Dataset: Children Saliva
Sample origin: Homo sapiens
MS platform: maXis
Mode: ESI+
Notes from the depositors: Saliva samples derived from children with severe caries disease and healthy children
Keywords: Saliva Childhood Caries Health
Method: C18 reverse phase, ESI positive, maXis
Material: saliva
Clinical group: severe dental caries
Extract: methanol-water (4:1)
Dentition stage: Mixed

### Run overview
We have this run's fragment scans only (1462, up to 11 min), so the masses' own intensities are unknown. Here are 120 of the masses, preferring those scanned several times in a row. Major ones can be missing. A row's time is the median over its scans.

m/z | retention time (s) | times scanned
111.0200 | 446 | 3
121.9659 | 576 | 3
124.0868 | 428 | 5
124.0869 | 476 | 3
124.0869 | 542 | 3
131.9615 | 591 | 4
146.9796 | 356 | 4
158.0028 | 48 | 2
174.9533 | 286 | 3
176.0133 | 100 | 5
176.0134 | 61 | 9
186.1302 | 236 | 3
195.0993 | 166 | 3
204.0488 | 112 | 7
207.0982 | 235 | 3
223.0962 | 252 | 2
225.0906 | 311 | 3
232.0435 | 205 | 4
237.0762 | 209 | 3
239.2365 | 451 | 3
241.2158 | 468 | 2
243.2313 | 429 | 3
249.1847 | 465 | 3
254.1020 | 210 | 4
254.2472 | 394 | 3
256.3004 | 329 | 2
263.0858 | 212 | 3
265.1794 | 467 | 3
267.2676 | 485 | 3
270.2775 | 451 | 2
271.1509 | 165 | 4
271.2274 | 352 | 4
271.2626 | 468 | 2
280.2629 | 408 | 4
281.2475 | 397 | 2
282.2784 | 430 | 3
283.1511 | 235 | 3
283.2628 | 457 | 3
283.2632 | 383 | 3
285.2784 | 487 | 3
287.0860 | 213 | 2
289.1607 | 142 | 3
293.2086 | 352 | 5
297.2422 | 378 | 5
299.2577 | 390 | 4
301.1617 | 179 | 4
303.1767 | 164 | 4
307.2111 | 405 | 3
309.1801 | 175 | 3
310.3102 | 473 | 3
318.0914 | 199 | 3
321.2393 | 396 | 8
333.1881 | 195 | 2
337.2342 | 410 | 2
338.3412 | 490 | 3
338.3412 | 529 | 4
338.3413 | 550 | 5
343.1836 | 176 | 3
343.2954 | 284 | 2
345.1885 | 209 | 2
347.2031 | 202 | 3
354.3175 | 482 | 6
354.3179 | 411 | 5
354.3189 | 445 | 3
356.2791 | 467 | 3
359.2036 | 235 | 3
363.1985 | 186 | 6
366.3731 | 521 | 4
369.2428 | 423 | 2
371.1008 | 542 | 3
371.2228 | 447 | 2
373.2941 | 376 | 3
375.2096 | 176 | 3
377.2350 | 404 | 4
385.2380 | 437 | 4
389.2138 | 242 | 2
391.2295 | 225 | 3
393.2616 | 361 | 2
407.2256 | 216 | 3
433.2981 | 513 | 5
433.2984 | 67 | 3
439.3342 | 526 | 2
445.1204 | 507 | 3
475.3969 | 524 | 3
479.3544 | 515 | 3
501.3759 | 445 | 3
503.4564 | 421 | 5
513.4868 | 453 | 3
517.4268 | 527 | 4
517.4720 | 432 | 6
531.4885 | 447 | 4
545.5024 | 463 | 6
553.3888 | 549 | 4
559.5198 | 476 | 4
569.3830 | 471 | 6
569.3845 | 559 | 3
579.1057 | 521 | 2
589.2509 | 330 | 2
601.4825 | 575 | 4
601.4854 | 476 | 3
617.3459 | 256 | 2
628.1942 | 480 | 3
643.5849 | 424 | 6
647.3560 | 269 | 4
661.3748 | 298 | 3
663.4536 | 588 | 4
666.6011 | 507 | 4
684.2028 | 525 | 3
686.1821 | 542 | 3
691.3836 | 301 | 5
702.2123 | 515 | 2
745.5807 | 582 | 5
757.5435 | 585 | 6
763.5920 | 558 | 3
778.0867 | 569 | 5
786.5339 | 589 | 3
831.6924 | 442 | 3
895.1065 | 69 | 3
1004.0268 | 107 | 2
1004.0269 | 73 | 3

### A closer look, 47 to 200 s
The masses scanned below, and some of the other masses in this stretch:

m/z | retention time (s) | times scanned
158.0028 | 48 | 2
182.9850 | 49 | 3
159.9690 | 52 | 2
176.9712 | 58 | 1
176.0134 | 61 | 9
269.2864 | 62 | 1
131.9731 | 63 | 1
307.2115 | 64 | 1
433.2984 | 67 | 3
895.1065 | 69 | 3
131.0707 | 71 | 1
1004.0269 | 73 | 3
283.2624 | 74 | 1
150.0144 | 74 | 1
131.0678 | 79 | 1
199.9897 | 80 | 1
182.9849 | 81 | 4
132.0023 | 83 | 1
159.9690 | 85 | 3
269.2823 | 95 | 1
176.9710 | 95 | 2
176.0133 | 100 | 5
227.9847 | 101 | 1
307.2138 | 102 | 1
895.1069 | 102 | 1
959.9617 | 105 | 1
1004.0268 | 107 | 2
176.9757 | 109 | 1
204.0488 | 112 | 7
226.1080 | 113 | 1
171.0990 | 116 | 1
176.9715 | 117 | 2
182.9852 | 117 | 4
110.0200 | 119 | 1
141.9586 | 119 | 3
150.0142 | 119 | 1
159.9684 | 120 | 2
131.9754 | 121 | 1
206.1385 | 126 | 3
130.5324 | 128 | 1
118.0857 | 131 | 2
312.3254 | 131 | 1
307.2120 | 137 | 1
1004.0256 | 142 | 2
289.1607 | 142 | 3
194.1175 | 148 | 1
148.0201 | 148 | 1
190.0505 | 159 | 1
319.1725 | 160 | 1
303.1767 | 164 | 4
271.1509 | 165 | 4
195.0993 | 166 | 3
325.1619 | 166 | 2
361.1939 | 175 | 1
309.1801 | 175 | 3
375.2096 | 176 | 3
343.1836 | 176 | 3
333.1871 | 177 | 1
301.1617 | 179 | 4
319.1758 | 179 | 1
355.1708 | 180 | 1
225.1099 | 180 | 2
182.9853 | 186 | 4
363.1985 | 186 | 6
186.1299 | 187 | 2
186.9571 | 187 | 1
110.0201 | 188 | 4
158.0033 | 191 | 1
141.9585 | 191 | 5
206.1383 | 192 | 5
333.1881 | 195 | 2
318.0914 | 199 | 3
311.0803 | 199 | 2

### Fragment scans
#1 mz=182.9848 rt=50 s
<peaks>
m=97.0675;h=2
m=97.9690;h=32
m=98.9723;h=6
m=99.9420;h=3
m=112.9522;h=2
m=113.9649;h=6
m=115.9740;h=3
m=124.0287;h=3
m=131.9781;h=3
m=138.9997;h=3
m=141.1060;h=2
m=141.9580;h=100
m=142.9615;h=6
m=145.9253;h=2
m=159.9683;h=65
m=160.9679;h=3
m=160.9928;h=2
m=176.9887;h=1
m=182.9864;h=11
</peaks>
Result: Likely inorganic or metal-containing ion.

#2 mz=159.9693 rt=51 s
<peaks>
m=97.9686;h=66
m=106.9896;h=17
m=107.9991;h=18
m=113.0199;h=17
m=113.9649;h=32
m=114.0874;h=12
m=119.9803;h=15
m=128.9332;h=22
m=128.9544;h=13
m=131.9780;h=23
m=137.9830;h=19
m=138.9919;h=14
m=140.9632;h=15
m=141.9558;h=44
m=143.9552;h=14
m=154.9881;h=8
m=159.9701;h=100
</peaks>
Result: Ion formula probably C4H2NO4S+. This scan alone may not settle the call.

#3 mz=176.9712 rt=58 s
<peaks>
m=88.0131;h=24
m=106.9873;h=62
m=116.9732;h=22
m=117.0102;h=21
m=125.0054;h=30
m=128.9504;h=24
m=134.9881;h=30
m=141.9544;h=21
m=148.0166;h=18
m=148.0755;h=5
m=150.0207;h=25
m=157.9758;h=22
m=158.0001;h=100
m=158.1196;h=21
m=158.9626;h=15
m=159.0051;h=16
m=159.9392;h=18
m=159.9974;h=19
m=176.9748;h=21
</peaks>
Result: Ion formula probably CH7O6P2+. Some main peaks are unassigned, so the spectrum may be mixed.

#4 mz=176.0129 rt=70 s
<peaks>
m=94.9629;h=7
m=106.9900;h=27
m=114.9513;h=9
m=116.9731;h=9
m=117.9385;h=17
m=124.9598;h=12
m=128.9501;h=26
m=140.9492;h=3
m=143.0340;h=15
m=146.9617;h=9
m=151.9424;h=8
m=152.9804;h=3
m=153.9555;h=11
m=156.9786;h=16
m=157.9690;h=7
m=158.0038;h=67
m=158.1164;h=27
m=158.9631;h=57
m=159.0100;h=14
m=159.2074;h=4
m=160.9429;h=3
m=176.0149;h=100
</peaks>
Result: Probably not a sample metabolite as such: iron adduct ion, FeC5H12O3+. This scan alone may not settle the call.

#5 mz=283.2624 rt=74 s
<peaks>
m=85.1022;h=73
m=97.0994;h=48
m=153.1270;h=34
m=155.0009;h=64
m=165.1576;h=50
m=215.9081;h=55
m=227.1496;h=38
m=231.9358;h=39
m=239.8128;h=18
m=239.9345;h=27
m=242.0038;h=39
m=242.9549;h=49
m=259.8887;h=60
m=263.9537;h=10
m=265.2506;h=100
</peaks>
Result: Ion C18H35O2+, likely [M+H]+ of C18H34O2; structure open.

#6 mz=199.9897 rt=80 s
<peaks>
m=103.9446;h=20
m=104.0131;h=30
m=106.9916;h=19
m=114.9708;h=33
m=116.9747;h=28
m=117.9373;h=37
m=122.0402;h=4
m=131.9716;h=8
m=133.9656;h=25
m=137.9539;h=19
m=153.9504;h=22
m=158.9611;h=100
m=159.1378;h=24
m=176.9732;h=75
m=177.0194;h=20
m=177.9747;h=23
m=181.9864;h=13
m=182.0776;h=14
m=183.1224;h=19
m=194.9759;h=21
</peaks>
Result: Likely inorganic or metal-containing ion. This scan alone may not settle the call.

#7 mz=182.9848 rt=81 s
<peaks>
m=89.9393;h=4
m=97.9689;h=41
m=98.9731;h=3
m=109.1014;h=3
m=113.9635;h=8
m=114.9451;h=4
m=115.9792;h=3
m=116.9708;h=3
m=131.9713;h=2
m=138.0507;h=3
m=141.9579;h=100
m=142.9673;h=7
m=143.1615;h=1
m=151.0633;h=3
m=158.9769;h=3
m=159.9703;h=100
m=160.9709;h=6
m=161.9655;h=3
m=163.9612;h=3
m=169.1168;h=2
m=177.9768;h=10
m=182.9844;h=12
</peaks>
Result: Likely inorganic or metal-containing ion.

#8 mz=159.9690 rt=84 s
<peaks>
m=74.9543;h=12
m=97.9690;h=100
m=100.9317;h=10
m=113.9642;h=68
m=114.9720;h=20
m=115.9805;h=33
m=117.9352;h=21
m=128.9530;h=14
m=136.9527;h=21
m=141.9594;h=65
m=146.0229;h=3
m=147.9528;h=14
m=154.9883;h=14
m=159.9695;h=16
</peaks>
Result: Likely inorganic or metal-containing ion.

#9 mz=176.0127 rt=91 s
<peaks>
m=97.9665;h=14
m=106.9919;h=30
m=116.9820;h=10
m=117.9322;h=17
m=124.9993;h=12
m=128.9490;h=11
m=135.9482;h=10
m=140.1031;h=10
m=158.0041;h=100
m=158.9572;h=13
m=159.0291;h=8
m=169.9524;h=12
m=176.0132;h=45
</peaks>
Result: Probably not a sample metabolite as such: iron adduct ion, FeC5H12O3+. This scan alone may not settle the call.

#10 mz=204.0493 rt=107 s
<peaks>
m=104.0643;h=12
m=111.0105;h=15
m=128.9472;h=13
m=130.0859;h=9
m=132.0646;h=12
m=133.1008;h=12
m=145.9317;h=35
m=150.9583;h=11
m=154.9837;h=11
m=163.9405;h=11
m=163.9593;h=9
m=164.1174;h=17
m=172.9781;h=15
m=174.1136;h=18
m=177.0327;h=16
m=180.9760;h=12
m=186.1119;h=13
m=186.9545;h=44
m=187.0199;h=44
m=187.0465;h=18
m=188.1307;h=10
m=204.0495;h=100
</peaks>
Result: Ion formula probably C8H11FNO2S+. This scan alone may not settle the call.

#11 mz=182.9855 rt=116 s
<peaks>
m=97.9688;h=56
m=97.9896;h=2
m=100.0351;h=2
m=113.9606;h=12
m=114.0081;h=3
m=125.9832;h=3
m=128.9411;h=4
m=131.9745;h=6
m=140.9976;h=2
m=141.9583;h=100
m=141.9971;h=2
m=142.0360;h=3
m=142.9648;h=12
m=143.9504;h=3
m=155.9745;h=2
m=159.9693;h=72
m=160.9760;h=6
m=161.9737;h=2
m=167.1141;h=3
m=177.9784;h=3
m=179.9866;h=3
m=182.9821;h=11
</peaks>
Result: Likely inorganic or metal-containing ion.

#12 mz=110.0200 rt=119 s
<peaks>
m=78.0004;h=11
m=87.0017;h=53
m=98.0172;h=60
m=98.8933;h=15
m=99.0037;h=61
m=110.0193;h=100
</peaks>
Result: Likely inorganic or metal-containing ion. This scan alone may not settle the call.

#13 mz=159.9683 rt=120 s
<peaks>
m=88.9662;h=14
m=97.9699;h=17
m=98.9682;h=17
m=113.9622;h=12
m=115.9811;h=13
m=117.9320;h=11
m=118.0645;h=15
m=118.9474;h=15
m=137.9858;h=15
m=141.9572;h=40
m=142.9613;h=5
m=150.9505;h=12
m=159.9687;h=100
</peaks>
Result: Likely inorganic or metal-containing ion. This scan alone may not settle the call.

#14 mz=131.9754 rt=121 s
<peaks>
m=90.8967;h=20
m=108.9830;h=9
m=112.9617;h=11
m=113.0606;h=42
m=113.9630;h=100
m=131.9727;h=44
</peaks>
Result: Ion formula probably C3H2NO3S+. This scan alone may not settle the call.

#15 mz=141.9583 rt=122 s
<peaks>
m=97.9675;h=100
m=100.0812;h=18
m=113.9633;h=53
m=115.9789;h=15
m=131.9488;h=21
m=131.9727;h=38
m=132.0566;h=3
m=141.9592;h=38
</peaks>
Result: Likely inorganic or metal-containing ion.

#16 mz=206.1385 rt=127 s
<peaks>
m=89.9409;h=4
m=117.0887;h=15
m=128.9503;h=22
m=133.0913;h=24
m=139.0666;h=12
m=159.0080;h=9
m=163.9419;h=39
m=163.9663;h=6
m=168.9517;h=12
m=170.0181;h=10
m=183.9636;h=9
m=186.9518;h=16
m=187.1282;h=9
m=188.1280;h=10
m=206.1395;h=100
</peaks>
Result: Ion formula probably C9H20NO4+. This scan alone may not settle the call.

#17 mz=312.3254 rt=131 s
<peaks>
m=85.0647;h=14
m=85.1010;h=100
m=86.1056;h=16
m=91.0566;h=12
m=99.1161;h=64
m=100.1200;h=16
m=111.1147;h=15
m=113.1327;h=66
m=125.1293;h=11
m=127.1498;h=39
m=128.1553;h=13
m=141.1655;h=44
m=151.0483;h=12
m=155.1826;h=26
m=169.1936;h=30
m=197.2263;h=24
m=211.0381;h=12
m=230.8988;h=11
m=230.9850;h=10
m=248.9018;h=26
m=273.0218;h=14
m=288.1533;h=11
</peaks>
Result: Ion formula probably C20H42NO+.

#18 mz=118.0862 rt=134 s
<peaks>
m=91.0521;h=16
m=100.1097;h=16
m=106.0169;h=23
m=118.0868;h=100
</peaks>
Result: Composition C5H12NO2+; not identified further.

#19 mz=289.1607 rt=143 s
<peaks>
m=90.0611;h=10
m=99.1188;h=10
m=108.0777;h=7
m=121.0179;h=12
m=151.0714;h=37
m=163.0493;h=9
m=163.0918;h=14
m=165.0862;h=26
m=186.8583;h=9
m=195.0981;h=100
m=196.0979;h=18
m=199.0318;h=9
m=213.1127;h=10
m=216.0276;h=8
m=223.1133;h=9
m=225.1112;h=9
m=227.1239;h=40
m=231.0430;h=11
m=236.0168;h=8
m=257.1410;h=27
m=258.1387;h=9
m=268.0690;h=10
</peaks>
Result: Tentatively COCN(CO)c1nc(N)nc(N(COC)COC)n1 (C10H20N6O4, [M+H]+).
Candidates for C10H20N6O4 [M+H]+, with the chance of each:
68% COCN(CO)c1nc(N)nc(N(COC)COC)n1
32% not listed
Annotated peaks:
227.1239 C8H15N6O2+ (C2H6O2 lost)
195.0981 C7H11N6O+
165.0862 C5H13N2O4+
163.0493 C8H7N2O2+
151.0714 C4H11N2O4+

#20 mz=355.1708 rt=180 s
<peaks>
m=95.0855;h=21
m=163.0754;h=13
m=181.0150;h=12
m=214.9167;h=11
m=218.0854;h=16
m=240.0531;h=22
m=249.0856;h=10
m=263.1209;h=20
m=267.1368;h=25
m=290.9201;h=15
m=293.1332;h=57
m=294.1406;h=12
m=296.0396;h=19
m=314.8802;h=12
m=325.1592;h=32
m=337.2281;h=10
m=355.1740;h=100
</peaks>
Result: Precursor loses CH2O to 325.1592. By mass alone: 95.0855 C7H11+.

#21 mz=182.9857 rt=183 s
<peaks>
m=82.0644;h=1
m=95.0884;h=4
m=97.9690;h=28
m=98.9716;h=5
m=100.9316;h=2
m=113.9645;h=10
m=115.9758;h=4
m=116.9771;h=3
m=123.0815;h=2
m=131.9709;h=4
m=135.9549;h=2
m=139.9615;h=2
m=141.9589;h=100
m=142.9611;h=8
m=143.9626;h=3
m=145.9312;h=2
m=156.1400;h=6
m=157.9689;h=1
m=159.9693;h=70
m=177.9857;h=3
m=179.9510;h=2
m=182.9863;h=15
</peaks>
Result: Likely inorganic or metal-containing ion.

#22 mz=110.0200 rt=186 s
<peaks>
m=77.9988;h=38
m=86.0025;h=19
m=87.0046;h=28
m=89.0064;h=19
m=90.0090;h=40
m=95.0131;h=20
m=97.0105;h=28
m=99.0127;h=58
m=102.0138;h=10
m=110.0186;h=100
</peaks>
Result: Likely inorganic or metal-containing ion. This scan alone may not settle the call.

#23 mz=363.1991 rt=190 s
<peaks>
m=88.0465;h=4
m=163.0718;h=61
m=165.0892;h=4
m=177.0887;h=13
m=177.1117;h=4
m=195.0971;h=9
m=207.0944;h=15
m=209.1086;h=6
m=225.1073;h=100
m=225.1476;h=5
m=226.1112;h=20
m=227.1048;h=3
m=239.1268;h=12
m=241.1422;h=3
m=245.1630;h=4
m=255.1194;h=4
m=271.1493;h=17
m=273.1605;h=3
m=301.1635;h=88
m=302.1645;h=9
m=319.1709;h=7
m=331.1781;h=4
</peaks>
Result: Tentatively COCN(CO)c1nc(N(CO)COC)nc(N(COC)COC)n1 (C13H26N6O6, [M+H]+).
Candidates for C13H26N6O6 [M+H]+, with the chance of each:
50% COCN(CO)c1nc(N(CO)COC)nc(N(COC)COC)n1
8% COCN(COC)c1nc(N(CO)CO)nc(N(COC)COC)n1
42% not listed
Annotated peaks:
319.1709 C11H23N6O5+ (C2H4O lost)
271.1493 C10H19N6O3+ (C3H8O3 lost)
239.1268 C11H17N3O3+•
225.1073 C7H17N2O6+
195.0971 C6H15N2O5+
177.0887 C7H9N6+

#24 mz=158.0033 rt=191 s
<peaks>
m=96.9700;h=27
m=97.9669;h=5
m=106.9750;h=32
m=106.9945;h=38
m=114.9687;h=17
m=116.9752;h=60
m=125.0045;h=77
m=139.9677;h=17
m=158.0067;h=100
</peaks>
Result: Likely inorganic or metal-containing ion. This scan alone may not settle the call.

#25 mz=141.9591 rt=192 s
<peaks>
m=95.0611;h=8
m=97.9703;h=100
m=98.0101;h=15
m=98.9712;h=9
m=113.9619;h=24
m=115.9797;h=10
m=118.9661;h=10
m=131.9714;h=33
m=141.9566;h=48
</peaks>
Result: Likely inorganic or metal-containing ion.

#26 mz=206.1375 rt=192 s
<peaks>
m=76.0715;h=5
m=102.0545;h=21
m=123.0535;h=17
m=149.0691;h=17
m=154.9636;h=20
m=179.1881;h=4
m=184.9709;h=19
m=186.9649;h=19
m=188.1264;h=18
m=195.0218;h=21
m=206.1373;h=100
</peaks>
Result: Composition C9H20NO4+; not identified further. This scan alone may not settle the call.

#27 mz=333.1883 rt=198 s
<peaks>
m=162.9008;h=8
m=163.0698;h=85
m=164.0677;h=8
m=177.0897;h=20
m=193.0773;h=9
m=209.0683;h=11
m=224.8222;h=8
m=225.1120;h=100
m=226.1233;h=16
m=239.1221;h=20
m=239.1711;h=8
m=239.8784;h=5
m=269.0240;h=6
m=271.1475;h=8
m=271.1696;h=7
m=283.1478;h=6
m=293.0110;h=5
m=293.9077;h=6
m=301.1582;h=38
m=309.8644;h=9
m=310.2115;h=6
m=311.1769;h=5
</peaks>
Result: [M+H]+ of C12H24N6O5; a weak lead is COCN(COC)c1nc(NCO)nc(N(COC)COC)n1 or something close to it. This scan alone may not settle the call.
Candidates for C12H24N6O5 [M+H]+, with the chance of each:
19% COCN(COC)c1nc(NCO)nc(N(COC)COC)n1
12% COCNc1nc(N(CO)COC)nc(N(COC)COC)n1
4% COCN(C)c1nc(N(CO)COC)nc(N(CO)COC)n1
65% not listed
Annotated peaks:
239.1711 C8H23N4O4+ (C4H2N2O lost)
225.1120 C10H15N3O3+•

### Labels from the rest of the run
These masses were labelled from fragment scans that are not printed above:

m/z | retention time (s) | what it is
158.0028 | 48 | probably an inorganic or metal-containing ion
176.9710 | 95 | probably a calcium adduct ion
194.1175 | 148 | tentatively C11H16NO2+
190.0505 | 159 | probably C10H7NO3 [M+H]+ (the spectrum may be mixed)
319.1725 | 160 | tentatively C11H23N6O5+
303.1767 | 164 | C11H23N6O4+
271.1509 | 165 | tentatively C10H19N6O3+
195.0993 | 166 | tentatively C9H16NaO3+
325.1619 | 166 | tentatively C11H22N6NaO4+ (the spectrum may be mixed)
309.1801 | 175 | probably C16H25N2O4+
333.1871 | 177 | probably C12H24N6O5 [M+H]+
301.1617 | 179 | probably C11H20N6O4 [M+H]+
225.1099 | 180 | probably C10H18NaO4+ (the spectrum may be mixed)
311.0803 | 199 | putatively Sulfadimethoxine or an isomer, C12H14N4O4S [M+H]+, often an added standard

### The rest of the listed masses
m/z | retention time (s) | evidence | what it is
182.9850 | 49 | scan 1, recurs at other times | probably an inorganic or metal-containing ion (perhaps background, or a peak's tail)
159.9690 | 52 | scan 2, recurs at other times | tentatively C4H2NO4S+ (perhaps background, or a peak's tail)
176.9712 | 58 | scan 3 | tentatively CH7O6P2+ (the spectrum may be mixed)
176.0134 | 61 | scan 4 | probably an iron adduct ion
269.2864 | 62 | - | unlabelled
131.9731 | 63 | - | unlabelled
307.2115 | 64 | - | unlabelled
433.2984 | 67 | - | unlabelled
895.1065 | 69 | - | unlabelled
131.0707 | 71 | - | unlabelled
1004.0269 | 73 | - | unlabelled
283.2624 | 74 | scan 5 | probably C18H34O2 [M+H]+
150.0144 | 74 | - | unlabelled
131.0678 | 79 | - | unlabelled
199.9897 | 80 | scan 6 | probably an inorganic or metal-containing ion
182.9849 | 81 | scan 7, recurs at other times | probably an inorganic or metal-containing ion (perhaps background, or a peak's tail)
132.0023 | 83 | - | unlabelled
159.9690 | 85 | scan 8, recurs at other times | probably an inorganic or metal-containing ion (perhaps background, or a peak's tail)
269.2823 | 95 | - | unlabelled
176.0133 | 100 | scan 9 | probably an iron adduct ion
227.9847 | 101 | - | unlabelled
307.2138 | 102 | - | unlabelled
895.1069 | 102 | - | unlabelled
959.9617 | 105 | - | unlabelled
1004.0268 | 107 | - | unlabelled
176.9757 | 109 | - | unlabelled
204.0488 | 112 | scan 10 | tentatively C8H11FNO2S+
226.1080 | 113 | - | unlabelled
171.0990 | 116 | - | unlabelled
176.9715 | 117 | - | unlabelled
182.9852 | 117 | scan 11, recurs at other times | probably an inorganic or metal-containing ion (perhaps background, or a peak's tail)
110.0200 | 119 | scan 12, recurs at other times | probably an inorganic or metal-containing ion (perhaps background, or a peak's tail)
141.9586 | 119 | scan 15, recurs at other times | probably an inorganic or metal-containing ion (perhaps background, or a peak's tail)
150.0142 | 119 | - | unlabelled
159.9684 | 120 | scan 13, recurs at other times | probably an inorganic or metal-containing ion (perhaps background, or a peak's tail)
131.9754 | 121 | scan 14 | tentatively C3H2NO3S+
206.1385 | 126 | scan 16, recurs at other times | tentatively C9H20NO4+ (perhaps background, or a peak's tail)
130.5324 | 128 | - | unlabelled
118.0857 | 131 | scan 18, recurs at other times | probably C5H12NO2+ (perhaps background, or a peak's tail)
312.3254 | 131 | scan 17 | tentatively C20H42NO+
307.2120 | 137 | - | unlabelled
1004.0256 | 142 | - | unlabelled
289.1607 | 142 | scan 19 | tentatively COCN(CO)c1nc(N)nc(N(COC)COC)n1, C10H20N6O4 [M+H]+, usually a lab contaminant
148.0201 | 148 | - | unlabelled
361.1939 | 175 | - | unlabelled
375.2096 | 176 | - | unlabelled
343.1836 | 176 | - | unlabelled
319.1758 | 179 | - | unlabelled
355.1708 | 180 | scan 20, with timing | probably [M+Na]+ of the molecule that gives 333.1871 (C12H24N6O5)
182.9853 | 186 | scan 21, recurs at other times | probably an inorganic or metal-containing ion (perhaps background, or a peak's tail)
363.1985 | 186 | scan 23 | tentatively COCN(CO)c1nc(N(CO)COC)nc(N(COC)COC)n1, C13H26N6O6 [M+H]+, usually a lab contaminant
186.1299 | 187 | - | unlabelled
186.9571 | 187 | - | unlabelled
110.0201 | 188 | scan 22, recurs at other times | probably an inorganic or metal-containing ion (perhaps background, or a peak's tail)
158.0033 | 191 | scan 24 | probably an inorganic or metal-containing ion
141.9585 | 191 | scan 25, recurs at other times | probably an inorganic or metal-containing ion (perhaps background, or a peak's tail)
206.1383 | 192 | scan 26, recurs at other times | probably C9H20NO4+ (perhaps background, or a peak's tail)
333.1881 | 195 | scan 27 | tentatively COCN(COC)c1nc(NCO)nc(N(COC)COC)n1 or an isomer, C12H24N6O5 [M+H]+, usually a lab contaminant
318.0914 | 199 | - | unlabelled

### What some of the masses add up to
- At 177 s, 2 masses probably come from one molecule, C12H24N6O5: 333.1871 [M+H]+ and 355.1708 [M+Na]+.